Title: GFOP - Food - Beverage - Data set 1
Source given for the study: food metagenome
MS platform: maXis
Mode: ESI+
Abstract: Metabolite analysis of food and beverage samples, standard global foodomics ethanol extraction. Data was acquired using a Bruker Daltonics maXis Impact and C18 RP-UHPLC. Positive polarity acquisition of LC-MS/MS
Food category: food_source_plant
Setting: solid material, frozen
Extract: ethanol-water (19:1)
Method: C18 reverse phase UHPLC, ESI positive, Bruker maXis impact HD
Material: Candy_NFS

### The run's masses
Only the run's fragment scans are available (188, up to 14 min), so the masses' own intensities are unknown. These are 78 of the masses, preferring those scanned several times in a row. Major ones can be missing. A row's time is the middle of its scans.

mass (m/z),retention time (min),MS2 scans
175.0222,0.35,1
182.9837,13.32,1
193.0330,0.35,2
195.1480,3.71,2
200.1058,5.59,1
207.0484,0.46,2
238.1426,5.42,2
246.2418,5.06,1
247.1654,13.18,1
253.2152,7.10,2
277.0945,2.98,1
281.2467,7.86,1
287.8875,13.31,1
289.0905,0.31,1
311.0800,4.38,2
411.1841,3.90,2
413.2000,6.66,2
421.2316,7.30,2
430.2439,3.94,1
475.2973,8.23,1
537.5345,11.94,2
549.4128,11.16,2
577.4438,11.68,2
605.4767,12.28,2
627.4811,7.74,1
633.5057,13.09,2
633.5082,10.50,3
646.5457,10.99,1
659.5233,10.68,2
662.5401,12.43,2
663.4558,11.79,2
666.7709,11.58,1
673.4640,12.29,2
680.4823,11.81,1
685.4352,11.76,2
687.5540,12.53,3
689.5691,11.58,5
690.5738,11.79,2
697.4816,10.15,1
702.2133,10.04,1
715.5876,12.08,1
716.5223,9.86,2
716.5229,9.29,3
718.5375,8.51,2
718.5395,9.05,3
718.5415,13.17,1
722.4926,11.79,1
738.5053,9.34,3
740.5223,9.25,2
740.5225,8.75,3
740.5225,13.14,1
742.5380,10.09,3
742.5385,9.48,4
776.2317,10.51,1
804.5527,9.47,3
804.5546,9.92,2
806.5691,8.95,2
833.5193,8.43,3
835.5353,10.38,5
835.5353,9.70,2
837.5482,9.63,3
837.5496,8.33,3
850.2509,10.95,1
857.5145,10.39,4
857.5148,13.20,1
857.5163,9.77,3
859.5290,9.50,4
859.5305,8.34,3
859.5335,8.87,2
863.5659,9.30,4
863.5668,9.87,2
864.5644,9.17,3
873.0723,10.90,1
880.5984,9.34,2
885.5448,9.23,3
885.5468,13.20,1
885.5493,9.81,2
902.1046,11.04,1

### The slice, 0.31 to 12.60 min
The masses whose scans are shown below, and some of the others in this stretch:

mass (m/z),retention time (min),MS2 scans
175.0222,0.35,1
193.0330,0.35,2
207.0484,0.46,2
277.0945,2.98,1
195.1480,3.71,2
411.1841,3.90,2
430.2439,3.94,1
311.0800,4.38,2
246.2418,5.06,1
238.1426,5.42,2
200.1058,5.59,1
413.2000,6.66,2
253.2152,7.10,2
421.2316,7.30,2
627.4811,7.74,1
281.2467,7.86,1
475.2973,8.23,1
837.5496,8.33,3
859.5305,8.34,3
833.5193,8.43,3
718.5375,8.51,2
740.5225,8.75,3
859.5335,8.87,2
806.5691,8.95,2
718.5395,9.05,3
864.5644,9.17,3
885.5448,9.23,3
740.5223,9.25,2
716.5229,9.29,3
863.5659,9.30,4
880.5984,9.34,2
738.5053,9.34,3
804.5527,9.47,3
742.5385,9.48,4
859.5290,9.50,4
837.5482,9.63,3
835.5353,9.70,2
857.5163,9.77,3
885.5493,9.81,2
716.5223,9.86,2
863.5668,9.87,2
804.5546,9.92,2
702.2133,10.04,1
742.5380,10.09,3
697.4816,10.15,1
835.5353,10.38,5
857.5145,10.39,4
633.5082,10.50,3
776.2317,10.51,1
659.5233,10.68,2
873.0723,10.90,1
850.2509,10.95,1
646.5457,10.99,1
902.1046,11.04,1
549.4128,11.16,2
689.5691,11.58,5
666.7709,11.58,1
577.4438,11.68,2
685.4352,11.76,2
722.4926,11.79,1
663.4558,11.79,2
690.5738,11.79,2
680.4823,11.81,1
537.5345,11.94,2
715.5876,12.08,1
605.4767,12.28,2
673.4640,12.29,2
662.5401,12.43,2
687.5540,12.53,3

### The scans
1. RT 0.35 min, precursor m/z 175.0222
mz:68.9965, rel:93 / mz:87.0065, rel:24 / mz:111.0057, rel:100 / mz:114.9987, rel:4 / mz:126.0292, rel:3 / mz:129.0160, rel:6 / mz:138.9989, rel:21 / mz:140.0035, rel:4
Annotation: The ion is C6H7O6+. Class: Carboxylic acids and derivatives.
Peak formulas, by exact mass:
m/z 68.9965 C3HO2+
m/z 87.0065 C3H3O3+
m/z 111.0057 C5H3O3+
m/z 129.0160 C5H5O4+

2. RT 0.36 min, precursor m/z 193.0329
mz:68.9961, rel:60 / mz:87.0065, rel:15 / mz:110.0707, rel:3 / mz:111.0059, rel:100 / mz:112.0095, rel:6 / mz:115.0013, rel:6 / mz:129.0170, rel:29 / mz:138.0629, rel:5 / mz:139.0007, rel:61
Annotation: Citric acid, C6H8O7, [M+H]+, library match (level 2). SMILES O=C(O)CC(O)(CC(=O)O)C(=O)O. Class: Organic acids and derivatives > Carboxylic acids and derivatives.
Peak formulas, by exact mass:
m/z 68.9961 C3HO2+
m/z 87.0065 C3H3O3+
m/z 111.0059 C5H3O3+
m/z 115.0013 C4H3O4+
m/z 129.0170 C5H5O4+

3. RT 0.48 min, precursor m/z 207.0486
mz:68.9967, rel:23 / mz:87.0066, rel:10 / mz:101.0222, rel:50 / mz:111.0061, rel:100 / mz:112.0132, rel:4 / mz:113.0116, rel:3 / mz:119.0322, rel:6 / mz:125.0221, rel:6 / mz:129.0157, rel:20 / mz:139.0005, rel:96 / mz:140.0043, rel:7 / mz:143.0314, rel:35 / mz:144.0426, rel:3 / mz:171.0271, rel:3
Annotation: [M+H]+ of C7H10O7; best candidate, uncertain: 2-hydroxy-2-(2-methoxy-2-oxoethyl)butanedioic acid, COC(=O)CC(O)(CC(=O)O)C(=O)O. Class: Carboxylic acids and derivatives.
Peak formulas, by exact mass:
m/z 68.9967 C3HO2+
m/z 87.0066 C3H3O3+
m/z 101.0222 C4H5O3+
m/z 111.0061 C5H3O3+
m/z 119.0322 C4H7O4+
m/z 125.0221 C6H5O3+
m/z 129.0157 C5H5O4+
m/z 143.0314 C6H7O4+
Ranked candidates for C7H10O7 [M+H]+:
2-hydroxy-2-(2-methoxy-2-oxoethyl)butanedioic acid, COC(=O)CC(O)(CC(=O)O)C(=O)O: 0.56
other: 0.44

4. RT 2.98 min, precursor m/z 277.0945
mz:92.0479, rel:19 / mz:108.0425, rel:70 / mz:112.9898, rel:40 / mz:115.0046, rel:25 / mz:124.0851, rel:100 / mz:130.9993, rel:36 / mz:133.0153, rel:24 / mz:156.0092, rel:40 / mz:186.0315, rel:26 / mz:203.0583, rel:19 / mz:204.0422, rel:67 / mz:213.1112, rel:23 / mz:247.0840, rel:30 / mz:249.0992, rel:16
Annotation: Likely calcium adduct ion: CaC8H19N3O5+.

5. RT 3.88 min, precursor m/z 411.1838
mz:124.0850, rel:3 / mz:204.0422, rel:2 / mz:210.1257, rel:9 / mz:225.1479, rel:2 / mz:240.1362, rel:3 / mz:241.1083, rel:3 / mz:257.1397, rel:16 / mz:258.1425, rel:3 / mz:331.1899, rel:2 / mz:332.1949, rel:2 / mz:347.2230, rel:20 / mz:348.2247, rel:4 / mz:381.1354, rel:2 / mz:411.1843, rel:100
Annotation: Formula candidates: C22H27N4O2S+, score 0.14. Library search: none.

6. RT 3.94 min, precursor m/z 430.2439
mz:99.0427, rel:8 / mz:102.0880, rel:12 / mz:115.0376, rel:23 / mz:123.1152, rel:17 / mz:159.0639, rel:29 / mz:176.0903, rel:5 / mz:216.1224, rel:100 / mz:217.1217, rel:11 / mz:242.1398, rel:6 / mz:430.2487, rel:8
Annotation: [M+H]+ of C21H35NO8, probably COC(=O)CCC(=O)OCCN1C(C)(C)CC(OC(=O)CCC(=O)OC)CC1(C)C. Class: Carboxylic acids and derivatives.
Peak formulas, by exact mass:
m/z 99.0427 C5H7O2+
m/z 115.0376 C5H7O3+ (piece *C(=O)CCC(=O)OC)
m/z 123.1152 C9H15+
m/z 159.0639 C7H11O4+ (piece *CCOC(=O)CCC(=O)OC)
m/z 176.0903 C7H14NO4+
m/z 216.1224 C10H18NO4+
m/z 217.1217 C14H17O2+
Ranked candidates for C21H35NO8 [M+H]+:
COC(=O)CCC(=O)OCCN1C(C)(C)CC(OC(=O)CCC(=O)OC)CC1(C)C: 0.78
other: 0.22

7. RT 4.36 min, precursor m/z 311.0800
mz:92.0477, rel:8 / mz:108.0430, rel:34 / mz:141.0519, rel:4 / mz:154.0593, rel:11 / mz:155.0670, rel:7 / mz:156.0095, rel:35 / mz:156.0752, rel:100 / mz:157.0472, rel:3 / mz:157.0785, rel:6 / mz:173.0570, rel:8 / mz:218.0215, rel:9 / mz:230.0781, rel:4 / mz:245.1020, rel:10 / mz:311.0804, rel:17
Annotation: [M+H]+ of C12H14N4O4S, probably Sulfadimethoxine, COc1cc(NS(=O)(=O)c2ccc(N)cc2)nc(OC)n1. Class: Benzene and substituted derivatives.
Peak formulas, by exact mass:
m/z 92.0477 C6H6N+ (piece *c1ccc(N)cc1)
m/z 108.0430 C6H6NO+
m/z 154.0593 C6H8N3O2+ (piece *Nc1cc(OC)nc(OC)n1)
m/z 156.0095 C6H6NO2S+ (piece *S(=O)(=O)c1ccc(N)cc1)
m/z 156.0752 C6H10N3O2+ (piece *Nc1cc(OC)nc(OC)n1)
m/z 218.0215 C6H8N3O4S+ (piece *S(=O)(=O)Nc1cc(OC)nc(OC)n1)
m/z 245.1020 C12H13N4O2+
m/z 311.0804 C12H15N4O4S+ precursor
Ranked candidates for C12H14N4O4S [M+H]+:
Sulfadimethoxine, COc1cc(NS(=O)(=O)c2ccc(N)cc2)nc(OC)n1: 0.79
sulphamoprine, COc1cc(OC)nc(NS(=O)(=O)c2ccc(N)cc2)n1: 0.09
Sulfadoxine, COc1ncnc(NS(=O)(=O)c2ccc(N)cc2)c1OC: 0.05
other: 0.07

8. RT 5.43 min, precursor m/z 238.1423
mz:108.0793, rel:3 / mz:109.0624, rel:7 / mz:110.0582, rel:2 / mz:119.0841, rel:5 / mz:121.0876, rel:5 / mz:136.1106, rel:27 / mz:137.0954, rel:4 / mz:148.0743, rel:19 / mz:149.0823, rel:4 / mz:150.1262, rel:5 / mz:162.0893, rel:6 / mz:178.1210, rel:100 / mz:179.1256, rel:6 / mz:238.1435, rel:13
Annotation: Likely formula C13H19NO3 ([M+H]+, ion C13H20NO3+).
Peak formulas, by exact mass:
m/z 109.0624 C7H9O+
m/z 119.0841 C9H11+
m/z 136.1106 C9H14N+
m/z 137.0954 C9H13O+
m/z 148.0743 C9H10NO+
m/z 150.1262 C10H16N+
m/z 162.0893 C10H12NO+
m/z 178.1210 C11H16NO+
m/z 238.1435 C13H20NO3+ precursor

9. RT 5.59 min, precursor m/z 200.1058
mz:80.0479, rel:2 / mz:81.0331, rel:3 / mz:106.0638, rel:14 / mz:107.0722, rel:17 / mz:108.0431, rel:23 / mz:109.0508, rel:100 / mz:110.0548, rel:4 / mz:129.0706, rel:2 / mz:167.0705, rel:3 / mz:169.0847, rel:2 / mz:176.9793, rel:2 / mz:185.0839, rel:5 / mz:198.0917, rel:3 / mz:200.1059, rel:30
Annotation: [M+H]+ of C13H13NO; a weak lead is 3-(4-methylanilino)phenol, Cc1ccc(Nc2cccc(O)c2)cc1 or something close to it. Class: Benzene and substituted derivatives.
Peak formulas, by exact mass:
m/z 106.0638 C7H8N+
m/z 108.0431 C6H6NO+
m/z 200.1059 C13H14NO+ precursor

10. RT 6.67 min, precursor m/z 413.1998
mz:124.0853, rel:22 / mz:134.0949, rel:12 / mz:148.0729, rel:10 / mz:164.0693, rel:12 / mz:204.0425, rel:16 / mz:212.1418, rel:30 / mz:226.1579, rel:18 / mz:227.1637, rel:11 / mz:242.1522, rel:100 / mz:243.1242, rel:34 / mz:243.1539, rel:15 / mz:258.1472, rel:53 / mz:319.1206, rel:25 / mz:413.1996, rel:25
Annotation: Best ion formula, uncertain: C24H29O6+. This scan alone may not settle the call.

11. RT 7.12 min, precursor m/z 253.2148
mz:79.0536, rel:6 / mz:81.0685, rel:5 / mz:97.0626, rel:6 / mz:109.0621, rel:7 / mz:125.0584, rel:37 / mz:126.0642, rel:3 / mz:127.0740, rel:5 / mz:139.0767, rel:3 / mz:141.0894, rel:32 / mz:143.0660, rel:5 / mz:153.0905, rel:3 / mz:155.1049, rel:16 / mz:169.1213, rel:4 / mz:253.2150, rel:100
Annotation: Likely formula C16H28O2 ([M+H]+, ion C16H29O2+).
Peak formulas, by exact mass:
m/z 79.0536 C6H7+
m/z 81.0685 C6H9+
m/z 97.0626 C6H9O+
m/z 125.0584 C7H9O2+
m/z 127.0740 C7H11O2+
m/z 141.0894 C8H13O2+
m/z 153.0905 C9H13O2+
m/z 155.1049 C9H15O2+
m/z 169.1213 C10H17O2+
m/z 253.2150 C16H29O2+ precursor

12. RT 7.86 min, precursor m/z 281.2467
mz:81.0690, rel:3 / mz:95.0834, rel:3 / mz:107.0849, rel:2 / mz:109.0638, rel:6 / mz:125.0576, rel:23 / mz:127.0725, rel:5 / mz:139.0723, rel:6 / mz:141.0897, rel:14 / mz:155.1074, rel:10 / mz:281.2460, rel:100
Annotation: Best ion formula, uncertain: C18H33O2+.
Peak formulas, by exact mass:
m/z 81.0690 C6H9+
m/z 95.0834 C7H11+
m/z 107.0849 C8H11+
m/z 109.0638 C7H9O+
m/z 125.0576 C7H9O2+
m/z 141.0897 C8H13O2+
m/z 281.2460 C18H33O2+ precursor

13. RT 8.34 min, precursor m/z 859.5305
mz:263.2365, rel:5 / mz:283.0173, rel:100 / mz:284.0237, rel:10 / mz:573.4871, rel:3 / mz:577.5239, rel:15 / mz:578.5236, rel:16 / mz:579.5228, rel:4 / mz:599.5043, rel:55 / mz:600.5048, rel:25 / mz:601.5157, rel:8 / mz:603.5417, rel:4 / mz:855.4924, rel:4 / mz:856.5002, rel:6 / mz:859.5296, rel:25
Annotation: A weak lead: PI 36:4, C45H79O13P, [M+H]+. This scan alone may not settle the call.
Peak formulas, by exact mass:
m/z 263.2365 C18H31O+
m/z 283.0173 C8H12O9P+
m/z 601.5157 C39H69O4+
m/z 859.5296 C45H80O13P+ precursor

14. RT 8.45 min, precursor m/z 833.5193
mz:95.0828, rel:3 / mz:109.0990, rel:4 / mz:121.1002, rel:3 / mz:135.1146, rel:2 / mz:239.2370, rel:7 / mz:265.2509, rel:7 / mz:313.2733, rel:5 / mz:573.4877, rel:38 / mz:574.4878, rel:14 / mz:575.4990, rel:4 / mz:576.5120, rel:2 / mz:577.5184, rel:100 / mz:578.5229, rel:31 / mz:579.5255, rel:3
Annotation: Likely formula C43H77O13P ([M+H]+, ion C43H78O13P+). Class: Glycerophospholipids.
Peak formulas, by exact mass:
m/z 239.2370 C16H31O+
m/z 265.2509 C18H33O+
m/z 313.2733 C19H37O3+
m/z 573.4877 C37H65O4+
m/z 575.4990 C37H67O4+
m/z 577.5184 C37H69O4+

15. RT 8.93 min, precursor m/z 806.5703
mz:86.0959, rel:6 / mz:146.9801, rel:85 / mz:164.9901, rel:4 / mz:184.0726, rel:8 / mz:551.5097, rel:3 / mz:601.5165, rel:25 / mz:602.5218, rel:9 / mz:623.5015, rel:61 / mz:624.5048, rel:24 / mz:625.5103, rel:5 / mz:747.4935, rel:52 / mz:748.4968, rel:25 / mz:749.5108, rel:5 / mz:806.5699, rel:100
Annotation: Losses from the precursor: C3H9N to 747.4935. Fragments with one fitting formula: 86.0959 C5H12N+. No confident formula. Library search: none. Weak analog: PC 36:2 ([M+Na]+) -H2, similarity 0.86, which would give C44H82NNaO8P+.

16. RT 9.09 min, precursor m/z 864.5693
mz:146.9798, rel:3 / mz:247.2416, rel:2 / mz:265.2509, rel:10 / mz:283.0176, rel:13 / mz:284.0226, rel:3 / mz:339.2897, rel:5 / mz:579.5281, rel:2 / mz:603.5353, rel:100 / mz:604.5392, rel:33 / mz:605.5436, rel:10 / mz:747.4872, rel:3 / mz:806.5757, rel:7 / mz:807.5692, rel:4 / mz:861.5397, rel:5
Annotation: Best ion formula, uncertain: C45H84O13P+. The selected precursor is its M+1 isotope peak.

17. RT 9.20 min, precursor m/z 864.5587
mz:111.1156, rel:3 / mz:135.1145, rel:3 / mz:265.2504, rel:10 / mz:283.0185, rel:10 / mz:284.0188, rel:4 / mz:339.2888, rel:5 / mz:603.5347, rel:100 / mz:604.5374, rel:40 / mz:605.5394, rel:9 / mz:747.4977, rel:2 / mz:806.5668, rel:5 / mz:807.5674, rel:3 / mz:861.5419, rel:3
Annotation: A weak lead: PI 36:2, C45H83O13P, [M+H]+. The selected precursor is its M+1 isotope peak.

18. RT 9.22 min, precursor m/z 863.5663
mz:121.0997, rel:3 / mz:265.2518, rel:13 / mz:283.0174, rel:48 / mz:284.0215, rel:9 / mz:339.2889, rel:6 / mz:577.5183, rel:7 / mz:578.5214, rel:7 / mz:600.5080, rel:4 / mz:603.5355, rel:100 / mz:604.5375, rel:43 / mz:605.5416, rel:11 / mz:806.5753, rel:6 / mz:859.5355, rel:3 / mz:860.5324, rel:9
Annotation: Best ion formula, uncertain: C45H84O13P+.

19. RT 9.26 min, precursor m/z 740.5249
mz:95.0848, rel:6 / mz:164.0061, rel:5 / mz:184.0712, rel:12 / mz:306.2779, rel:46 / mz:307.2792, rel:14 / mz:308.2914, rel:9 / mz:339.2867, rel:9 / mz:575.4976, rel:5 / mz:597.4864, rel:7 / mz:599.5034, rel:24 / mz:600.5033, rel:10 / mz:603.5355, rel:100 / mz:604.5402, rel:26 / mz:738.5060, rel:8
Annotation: The ion is C41H75NO8P+.

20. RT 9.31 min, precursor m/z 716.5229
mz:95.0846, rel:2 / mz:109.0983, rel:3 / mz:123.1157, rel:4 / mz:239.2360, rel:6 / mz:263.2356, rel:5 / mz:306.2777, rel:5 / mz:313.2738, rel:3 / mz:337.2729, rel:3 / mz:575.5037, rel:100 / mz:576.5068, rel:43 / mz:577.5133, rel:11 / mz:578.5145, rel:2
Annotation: PE 34:2, C39H74NO8P, [M+H]+; phosphatidylethanolamine by its class-specific fragments. Only the total of carbons and double bonds is known.
Peak formulas, by exact mass:
m/z 239.2360 C16H31O+
m/z 263.2356 C18H31O+
m/z 306.2777 C20H36NO+
m/z 575.5037 C37H67O4+
m/z 577.5133 C37H69O4+

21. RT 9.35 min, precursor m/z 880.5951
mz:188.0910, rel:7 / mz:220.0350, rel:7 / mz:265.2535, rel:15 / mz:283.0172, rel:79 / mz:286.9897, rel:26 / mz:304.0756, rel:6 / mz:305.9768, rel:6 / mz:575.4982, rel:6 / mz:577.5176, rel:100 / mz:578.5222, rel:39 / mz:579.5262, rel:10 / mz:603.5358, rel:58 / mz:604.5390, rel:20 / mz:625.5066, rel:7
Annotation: The ion is C45H87NO13P+. Class: Glycerophospholipids. This scan alone may not settle the call.
Peak formulas, by exact mass:
m/z 188.0910 C8H14NO4+
m/z 220.0350 C7H11NO5P+
m/z 283.0172 C8H12O9P+
m/z 575.4982 C37H67O4+
m/z 577.5176 C37H69O4+
m/z 625.5066 C34H74O7P+

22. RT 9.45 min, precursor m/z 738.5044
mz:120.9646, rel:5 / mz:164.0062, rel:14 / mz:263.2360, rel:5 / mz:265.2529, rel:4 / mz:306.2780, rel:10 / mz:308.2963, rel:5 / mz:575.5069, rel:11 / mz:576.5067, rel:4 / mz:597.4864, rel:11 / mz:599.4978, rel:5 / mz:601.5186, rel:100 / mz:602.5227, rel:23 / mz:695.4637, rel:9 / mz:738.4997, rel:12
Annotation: Comes out with scan 20, and together they fit one molecule, C39H74NO8P, as [M+H]+ there and [M+Na]+ here. So this ion is probably C39H74NNaO8P+.

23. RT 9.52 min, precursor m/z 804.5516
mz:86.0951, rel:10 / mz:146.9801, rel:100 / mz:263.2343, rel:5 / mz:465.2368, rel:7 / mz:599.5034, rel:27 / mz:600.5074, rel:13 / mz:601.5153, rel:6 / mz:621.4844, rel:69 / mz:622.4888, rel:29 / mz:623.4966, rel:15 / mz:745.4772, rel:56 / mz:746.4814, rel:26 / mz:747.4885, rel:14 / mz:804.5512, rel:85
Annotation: Likely formula C44H80NO8P ([M+Na]+, ion C44H80NNaO8P+). Class: Glycerophospholipids.
Peak formulas, by exact mass:
m/z 86.0951 C5H12N+
m/z 146.9801 C2H5NaO4P+
m/z 745.4772 C41H71NaO8P+
m/z 747.4885 C41H73NaO8P+
m/z 804.5512 C44H80NNaO8P+ precursor

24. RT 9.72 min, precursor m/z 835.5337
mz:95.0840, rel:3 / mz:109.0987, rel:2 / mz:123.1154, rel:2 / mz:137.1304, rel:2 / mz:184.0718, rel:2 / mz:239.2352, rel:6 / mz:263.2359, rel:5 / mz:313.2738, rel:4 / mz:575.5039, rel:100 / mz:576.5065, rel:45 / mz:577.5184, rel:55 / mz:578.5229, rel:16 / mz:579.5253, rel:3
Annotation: The ion is C43H80O13P+.

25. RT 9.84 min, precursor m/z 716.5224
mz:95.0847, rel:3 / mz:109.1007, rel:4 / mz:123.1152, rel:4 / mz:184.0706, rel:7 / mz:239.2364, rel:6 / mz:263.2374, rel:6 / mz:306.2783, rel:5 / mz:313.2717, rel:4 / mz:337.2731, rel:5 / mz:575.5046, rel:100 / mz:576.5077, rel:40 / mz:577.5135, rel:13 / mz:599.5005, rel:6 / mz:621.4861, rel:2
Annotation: The ion is C39H75NO8P+. This scan alone may not settle the call.

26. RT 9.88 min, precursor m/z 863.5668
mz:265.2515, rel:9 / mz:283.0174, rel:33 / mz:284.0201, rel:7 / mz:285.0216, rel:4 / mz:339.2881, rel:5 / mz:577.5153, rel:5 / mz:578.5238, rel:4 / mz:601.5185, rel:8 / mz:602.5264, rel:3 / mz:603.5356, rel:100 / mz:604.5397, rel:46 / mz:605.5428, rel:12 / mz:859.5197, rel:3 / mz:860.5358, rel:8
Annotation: Best ion formula, uncertain: C45H84O13P+.

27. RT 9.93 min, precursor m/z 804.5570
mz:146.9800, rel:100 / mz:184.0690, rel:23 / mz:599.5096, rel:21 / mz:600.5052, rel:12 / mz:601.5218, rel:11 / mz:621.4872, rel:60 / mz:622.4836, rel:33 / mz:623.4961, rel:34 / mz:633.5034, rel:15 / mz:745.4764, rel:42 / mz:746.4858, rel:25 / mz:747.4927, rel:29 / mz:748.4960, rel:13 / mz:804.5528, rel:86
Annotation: Best ion formula, uncertain: C44H80NNaO8P+. Class: Glycerophospholipids.
Peak formulas, by exact mass:
m/z 146.9800 C2H5NaO4P+
m/z 622.4836 C35H70NNaO4P+
m/z 745.4764 C41H71NaO8P+
m/z 747.4927 C41H73NaO8P+
m/z 804.5528 C44H80NNaO8P+ precursor

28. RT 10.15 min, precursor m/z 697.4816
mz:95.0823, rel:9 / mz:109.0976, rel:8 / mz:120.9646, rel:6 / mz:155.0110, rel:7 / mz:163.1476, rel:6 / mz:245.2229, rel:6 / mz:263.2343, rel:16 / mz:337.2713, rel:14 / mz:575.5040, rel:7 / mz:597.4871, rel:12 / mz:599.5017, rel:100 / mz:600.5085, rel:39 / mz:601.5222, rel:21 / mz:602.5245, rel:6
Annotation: A weak lead: PA 36:4, C39H69O8P, [M+H]+.
Peak formulas, by exact mass:
m/z 163.1476 C12H19+
m/z 245.2229 C18H29+
m/z 263.2343 C18H31O+
m/z 337.2713 C21H37O3+
m/z 597.4871 C39H65O4+
m/z 599.5017 C39H67O4+

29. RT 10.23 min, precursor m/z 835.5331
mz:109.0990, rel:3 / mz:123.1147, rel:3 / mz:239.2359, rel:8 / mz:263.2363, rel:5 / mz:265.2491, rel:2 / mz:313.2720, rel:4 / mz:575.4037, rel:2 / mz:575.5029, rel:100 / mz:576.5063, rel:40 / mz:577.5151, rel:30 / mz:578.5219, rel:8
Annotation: A weak lead: PI 34:2, C43H79O13P, [M+H]+.
Peak formulas, by exact mass:
m/z 239.2359 C16H31O+
m/z 263.2363 C18H31O+
m/z 575.5029 C37H67O4+
m/z 577.5151 C37H69O4+

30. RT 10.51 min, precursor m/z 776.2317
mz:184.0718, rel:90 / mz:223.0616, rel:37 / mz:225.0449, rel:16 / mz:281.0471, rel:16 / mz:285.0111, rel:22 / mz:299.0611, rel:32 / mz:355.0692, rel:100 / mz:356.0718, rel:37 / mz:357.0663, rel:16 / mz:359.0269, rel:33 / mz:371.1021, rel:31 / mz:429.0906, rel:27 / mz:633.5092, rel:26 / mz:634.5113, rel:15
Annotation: Likely siloxane background ion.

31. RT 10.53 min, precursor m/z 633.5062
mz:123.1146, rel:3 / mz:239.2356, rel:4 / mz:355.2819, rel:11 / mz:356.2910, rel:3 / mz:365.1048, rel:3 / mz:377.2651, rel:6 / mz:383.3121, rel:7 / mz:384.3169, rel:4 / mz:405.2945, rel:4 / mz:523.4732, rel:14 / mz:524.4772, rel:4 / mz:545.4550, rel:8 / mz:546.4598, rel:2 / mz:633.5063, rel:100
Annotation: The ion is C37H70NaO6+. Class: Glycerolipids.
Peak formulas, by exact mass:
m/z 239.2356 C16H31O+
m/z 377.2651 C21H38NaO4+
m/z 405.2945 C23H42NaO4+
m/z 545.4550 C35H61O4+
m/z 633.5063 C37H70NaO6+ precursor

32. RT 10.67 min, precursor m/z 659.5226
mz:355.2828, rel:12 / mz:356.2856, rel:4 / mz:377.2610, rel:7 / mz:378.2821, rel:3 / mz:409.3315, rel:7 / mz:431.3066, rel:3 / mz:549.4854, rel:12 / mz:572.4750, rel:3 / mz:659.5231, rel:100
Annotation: Best ion formula, uncertain: C39H72NaO6+.
Peak formulas, by exact mass:
m/z 355.2828 C21H39O4+
m/z 377.2610 C21H38NaO4+
m/z 409.3315 C25H45O4+
m/z 431.3066 C25H44NaO4+
m/z 659.5231 C39H72NaO6+ precursor

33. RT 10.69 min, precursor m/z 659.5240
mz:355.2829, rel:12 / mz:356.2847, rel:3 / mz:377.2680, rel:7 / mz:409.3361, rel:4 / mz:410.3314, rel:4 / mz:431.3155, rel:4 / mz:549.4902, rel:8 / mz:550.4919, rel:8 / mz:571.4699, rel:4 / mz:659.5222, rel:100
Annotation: Likely formula C39H72O6 ([M+Na]+, ion C39H72NaO6+). Class: Glycerolipids.
Peak formulas, by exact mass:
m/z 355.2829 C21H39O4+
m/z 377.2680 C23H37O4+
m/z 549.4902 C37H66NaO+
m/z 659.5222 C39H72NaO6+ precursor

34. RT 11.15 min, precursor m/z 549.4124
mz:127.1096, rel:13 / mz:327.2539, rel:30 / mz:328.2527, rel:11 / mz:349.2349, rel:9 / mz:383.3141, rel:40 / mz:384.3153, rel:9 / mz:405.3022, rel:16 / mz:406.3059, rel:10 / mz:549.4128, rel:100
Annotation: The ion is C31H58NaO6+. This scan alone may not settle the call.

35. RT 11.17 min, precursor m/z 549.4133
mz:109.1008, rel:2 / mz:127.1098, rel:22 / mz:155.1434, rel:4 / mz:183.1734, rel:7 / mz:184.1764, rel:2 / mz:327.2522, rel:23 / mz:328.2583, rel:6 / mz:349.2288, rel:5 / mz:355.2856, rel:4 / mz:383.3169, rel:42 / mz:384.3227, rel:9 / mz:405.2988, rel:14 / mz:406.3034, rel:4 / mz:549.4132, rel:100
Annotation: The ion is C31H58NaO6+.

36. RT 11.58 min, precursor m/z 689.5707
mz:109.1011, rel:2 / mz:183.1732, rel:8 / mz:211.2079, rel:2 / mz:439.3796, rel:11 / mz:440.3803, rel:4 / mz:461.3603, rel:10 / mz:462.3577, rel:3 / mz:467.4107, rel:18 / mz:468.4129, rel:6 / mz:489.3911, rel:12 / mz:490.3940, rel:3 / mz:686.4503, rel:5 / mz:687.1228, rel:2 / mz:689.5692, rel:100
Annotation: The ion is C41H78NaO6+.

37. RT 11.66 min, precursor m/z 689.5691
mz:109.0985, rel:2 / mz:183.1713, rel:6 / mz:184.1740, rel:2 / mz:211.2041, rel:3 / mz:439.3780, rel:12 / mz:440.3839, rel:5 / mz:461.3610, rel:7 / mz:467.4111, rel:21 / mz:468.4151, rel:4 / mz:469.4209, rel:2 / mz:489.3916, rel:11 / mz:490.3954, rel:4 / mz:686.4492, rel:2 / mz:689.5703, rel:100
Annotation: The ion is C41H78NaO6+. Class: Glycerolipids.
Peak formulas, by exact mass:
m/z 183.1713 C12H23O+
m/z 211.2041 C14H27O+
m/z 439.3780 C27H51O4+
m/z 489.3916 C29H54NaO4+
m/z 689.5703 C41H78NaO6+ precursor

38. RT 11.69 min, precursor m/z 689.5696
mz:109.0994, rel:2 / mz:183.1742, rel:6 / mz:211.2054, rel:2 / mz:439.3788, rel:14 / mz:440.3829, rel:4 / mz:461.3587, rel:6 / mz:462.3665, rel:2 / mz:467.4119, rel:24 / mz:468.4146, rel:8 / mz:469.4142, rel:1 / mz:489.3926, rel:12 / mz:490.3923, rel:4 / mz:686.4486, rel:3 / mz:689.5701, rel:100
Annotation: The ion is C41H78NaO6+.

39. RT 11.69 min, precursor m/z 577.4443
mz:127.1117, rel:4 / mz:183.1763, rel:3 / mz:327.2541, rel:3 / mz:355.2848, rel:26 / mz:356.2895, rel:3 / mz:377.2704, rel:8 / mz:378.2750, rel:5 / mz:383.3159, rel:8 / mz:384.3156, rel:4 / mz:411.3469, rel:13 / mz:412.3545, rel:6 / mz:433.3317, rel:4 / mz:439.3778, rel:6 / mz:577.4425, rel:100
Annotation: The ion is C33H62NaO6+. Another ion of the same compound would help confirm this.

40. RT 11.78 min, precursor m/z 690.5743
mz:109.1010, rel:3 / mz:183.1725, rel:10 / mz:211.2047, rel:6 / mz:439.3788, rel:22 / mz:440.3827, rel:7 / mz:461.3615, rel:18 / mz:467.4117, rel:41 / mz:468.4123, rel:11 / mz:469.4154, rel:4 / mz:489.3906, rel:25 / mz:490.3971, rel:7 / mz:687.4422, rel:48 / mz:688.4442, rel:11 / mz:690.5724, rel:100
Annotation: The ion is C41H78NaO6+. The selected precursor is its M+1 isotope peak.

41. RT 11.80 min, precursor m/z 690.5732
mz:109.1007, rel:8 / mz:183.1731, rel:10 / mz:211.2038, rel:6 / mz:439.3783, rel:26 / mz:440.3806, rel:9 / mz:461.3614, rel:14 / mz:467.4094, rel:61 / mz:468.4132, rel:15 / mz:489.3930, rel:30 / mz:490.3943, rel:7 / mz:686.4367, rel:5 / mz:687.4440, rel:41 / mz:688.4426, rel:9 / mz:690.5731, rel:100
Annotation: Best ion formula, uncertain: C41H78NaO6+.

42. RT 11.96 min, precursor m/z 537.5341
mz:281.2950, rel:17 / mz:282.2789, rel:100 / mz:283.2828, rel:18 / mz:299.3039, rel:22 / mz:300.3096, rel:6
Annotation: [M+H]+ of C34H68N2O2; a weak lead is N-[2-(hexadecanoylamino)ethyl]hexadecanamide, CCCCCCCCCCCCCCCC(=O)NCCNC(=O)CCCCCCCCCCCCCCC or something close to it. Class: Fatty Acyls.
Peak formulas, by exact mass:
m/z 281.2950 C18H37N2+
m/z 282.2789 C18H36NO+
m/z 299.3039 C18H39N2O+

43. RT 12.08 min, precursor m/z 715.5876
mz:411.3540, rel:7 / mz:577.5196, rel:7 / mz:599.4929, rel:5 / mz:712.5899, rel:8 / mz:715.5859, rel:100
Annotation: The ion is C43H80NaO6+. This scan alone may not settle the call.

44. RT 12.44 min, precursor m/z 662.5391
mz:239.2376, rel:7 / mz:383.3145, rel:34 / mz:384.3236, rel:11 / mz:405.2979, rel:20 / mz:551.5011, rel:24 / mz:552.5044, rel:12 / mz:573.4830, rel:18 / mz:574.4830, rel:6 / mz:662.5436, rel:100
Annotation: Formula candidates: C40H72NO6+, score 0.21. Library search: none.

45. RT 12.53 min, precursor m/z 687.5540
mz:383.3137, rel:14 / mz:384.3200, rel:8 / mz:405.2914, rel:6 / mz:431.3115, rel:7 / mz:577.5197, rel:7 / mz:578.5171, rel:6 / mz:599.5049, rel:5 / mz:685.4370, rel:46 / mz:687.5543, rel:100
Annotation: The ion is C41H76NaO6+.

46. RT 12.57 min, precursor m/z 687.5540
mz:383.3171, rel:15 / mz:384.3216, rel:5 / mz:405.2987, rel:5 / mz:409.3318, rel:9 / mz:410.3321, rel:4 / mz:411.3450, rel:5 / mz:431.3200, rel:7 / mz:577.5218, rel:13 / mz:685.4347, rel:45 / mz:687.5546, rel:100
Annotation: The ion is C41H76NaO6+. This scan alone may not settle the call.

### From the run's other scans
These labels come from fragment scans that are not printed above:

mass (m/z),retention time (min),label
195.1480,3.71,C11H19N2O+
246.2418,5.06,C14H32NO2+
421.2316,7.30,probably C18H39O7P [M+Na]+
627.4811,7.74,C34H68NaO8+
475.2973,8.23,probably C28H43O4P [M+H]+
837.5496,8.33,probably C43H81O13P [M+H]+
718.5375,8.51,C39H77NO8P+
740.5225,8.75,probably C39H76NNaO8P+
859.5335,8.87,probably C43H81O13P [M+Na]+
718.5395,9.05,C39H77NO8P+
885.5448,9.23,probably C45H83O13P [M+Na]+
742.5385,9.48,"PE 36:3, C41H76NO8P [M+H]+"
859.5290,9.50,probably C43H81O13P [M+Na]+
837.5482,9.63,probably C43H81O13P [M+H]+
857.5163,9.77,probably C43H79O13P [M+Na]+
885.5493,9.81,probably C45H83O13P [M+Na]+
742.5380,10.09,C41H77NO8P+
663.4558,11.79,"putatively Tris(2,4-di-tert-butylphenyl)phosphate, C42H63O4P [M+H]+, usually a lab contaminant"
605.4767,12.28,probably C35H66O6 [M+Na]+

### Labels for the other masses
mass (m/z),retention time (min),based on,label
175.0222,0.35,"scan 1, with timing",probably [M+H-H2O]+ of the molecule that gives 193.0330 (putatively Citric acid)
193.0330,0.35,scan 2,"putatively Citric acid, C6H8O7 [M+H]+"
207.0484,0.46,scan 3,"tentatively 2-hydroxy-2-(2-methoxy-2-oxoethyl)butanedioic acid, C7H10O7 [M+H]+"
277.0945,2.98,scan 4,probably a calcium adduct ion
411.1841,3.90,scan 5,unknown
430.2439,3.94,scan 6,"likely COC(=O)CCC(=O)OCCN1C(C)(C)CC(OC(=O)CCC(=O)OC)CC1(C)C, C21H35NO8 [M+H]+, usually a lab contaminant"
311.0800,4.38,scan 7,"likely Sulfadimethoxine, C12H14N4O4S [M+H]+, often an added standard"
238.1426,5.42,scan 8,probably C13H19NO3 [M+H]+
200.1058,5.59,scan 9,"tentatively 3-(4-methylanilino)phenol or an isomer, C13H13NO [M+H]+"
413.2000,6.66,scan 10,tentatively C24H29O6+
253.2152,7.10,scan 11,probably C16H28O2 [M+H]+
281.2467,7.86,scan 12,tentatively C18H33O2+
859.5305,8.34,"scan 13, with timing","tentatively PI 36:4, C45H79O13P [M+H]+, though it may just be [M+Na]+ of the molecule that gives 837.5496 (C43H81O13P)"
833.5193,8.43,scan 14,probably C43H77O13P [M+H]+
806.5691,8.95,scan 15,unknown
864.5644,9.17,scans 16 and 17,perhaps an isotope peak of C45H84O13P+
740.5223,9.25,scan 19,probably C41H75NO8P+
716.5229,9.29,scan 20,"PE 34:2, C39H74NO8P [M+H]+"
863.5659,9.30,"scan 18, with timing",probably [M+H]+ of the molecule that gives 885.5448 (C45H83O13P)
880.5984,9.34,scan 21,probably C45H87NO13P+
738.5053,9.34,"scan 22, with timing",probably [M+Na]+ of the molecule that gives 716.5229 (PE 34:2)
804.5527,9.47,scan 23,probably C44H80NO8P [M+Na]+
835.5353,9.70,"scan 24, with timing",probably [M+H]+ of the molecule that gives 857.5163 (C43H79O13P)
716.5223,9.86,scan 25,probably C39H75NO8P+
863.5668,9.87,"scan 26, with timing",probably [M+H]+ of the molecule that gives 885.5493 (C45H83O13P)
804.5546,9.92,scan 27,tentatively C44H80NNaO8P+
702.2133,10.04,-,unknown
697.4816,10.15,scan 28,"tentatively PA 36:4, C39H69O8P [M+H]+"
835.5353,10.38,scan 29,"tentatively PI 34:2, C43H79O13P [M+H]+"
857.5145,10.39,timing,probably [M+Na]+ of the molecule that gives 835.5353 (tentatively PI 34:2)
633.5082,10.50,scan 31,C37H70NaO6+
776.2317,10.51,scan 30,probably a siloxane background ion
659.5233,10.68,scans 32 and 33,probably C39H72O6 [M+Na]+
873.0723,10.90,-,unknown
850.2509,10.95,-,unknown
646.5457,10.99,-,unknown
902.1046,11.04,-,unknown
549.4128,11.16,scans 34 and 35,probably C31H58NaO6+
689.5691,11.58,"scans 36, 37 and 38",probably C41H78NaO6+
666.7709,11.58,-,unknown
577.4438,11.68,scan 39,probably C33H62NaO6+
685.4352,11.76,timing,"probably [M+Na]+ of the molecule that gives 663.4558 (putatively Tris(2,4-di-tert-butylphenyl)phosphate), usually a lab contaminant"
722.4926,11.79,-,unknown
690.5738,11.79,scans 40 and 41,perhaps an isotope peak of C41H78NaO6+
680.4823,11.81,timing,"probably [M+NH4]+ of the molecule that gives 663.4558 (putatively Tris(2,4-di-tert-butylphenyl)phosphate), usually a lab contaminant"
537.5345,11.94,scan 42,"tentatively N-[2-(hexadecanoylamino)ethyl]hexadecanamide or an isomer, C34H68N2O2 [M+H]+, usually a lab contaminant"
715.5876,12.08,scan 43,probably C43H80NaO6+
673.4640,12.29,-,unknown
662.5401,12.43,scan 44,unknown
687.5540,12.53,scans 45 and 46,probably C41H76NaO6+

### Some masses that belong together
- At 0.35 min, 2 masses probably come from one molecule, putatively Citric acid (C6H8O7): 193.0330 [M+H]+ and 175.0222 [M+H-H2O]+.
- At 9.23 min, 2 masses probably come from one molecule, C45H83O13P: 885.5448 [M+Na]+ and 863.5659 [M+H]+.
- At 9.29 min, 2 masses probably come from one molecule, PE 34:2 (C39H74NO8P): 716.5229 [M+H]+ and 738.5053 [M+Na]+.
- At 9.77 min, 2 masses probably come from one molecule, C43H79O13P: 857.5163 [M+Na]+ and 835.5353 [M+H]+.
- At 9.81 min, 2 masses probably come from one molecule, C45H83O13P: 885.5493 [M+Na]+ and 863.5668 [M+H]+.
- At 10.38 min, 2 masses probably come from one molecule, tentatively PI 34:2 (C43H79O13P): 835.5353 [M+H]+ and 857.5145 [M+Na]+.
- At 11.79 min, 3 masses probably come from one molecule, putatively Tris(2,4-di-tert-butylphenyl)phosphate (C42H63O4P), usually a lab contaminant: 663.4558 [M+H]+, 685.4352 [M+Na]+ and 680.4823 [M+NH4]+.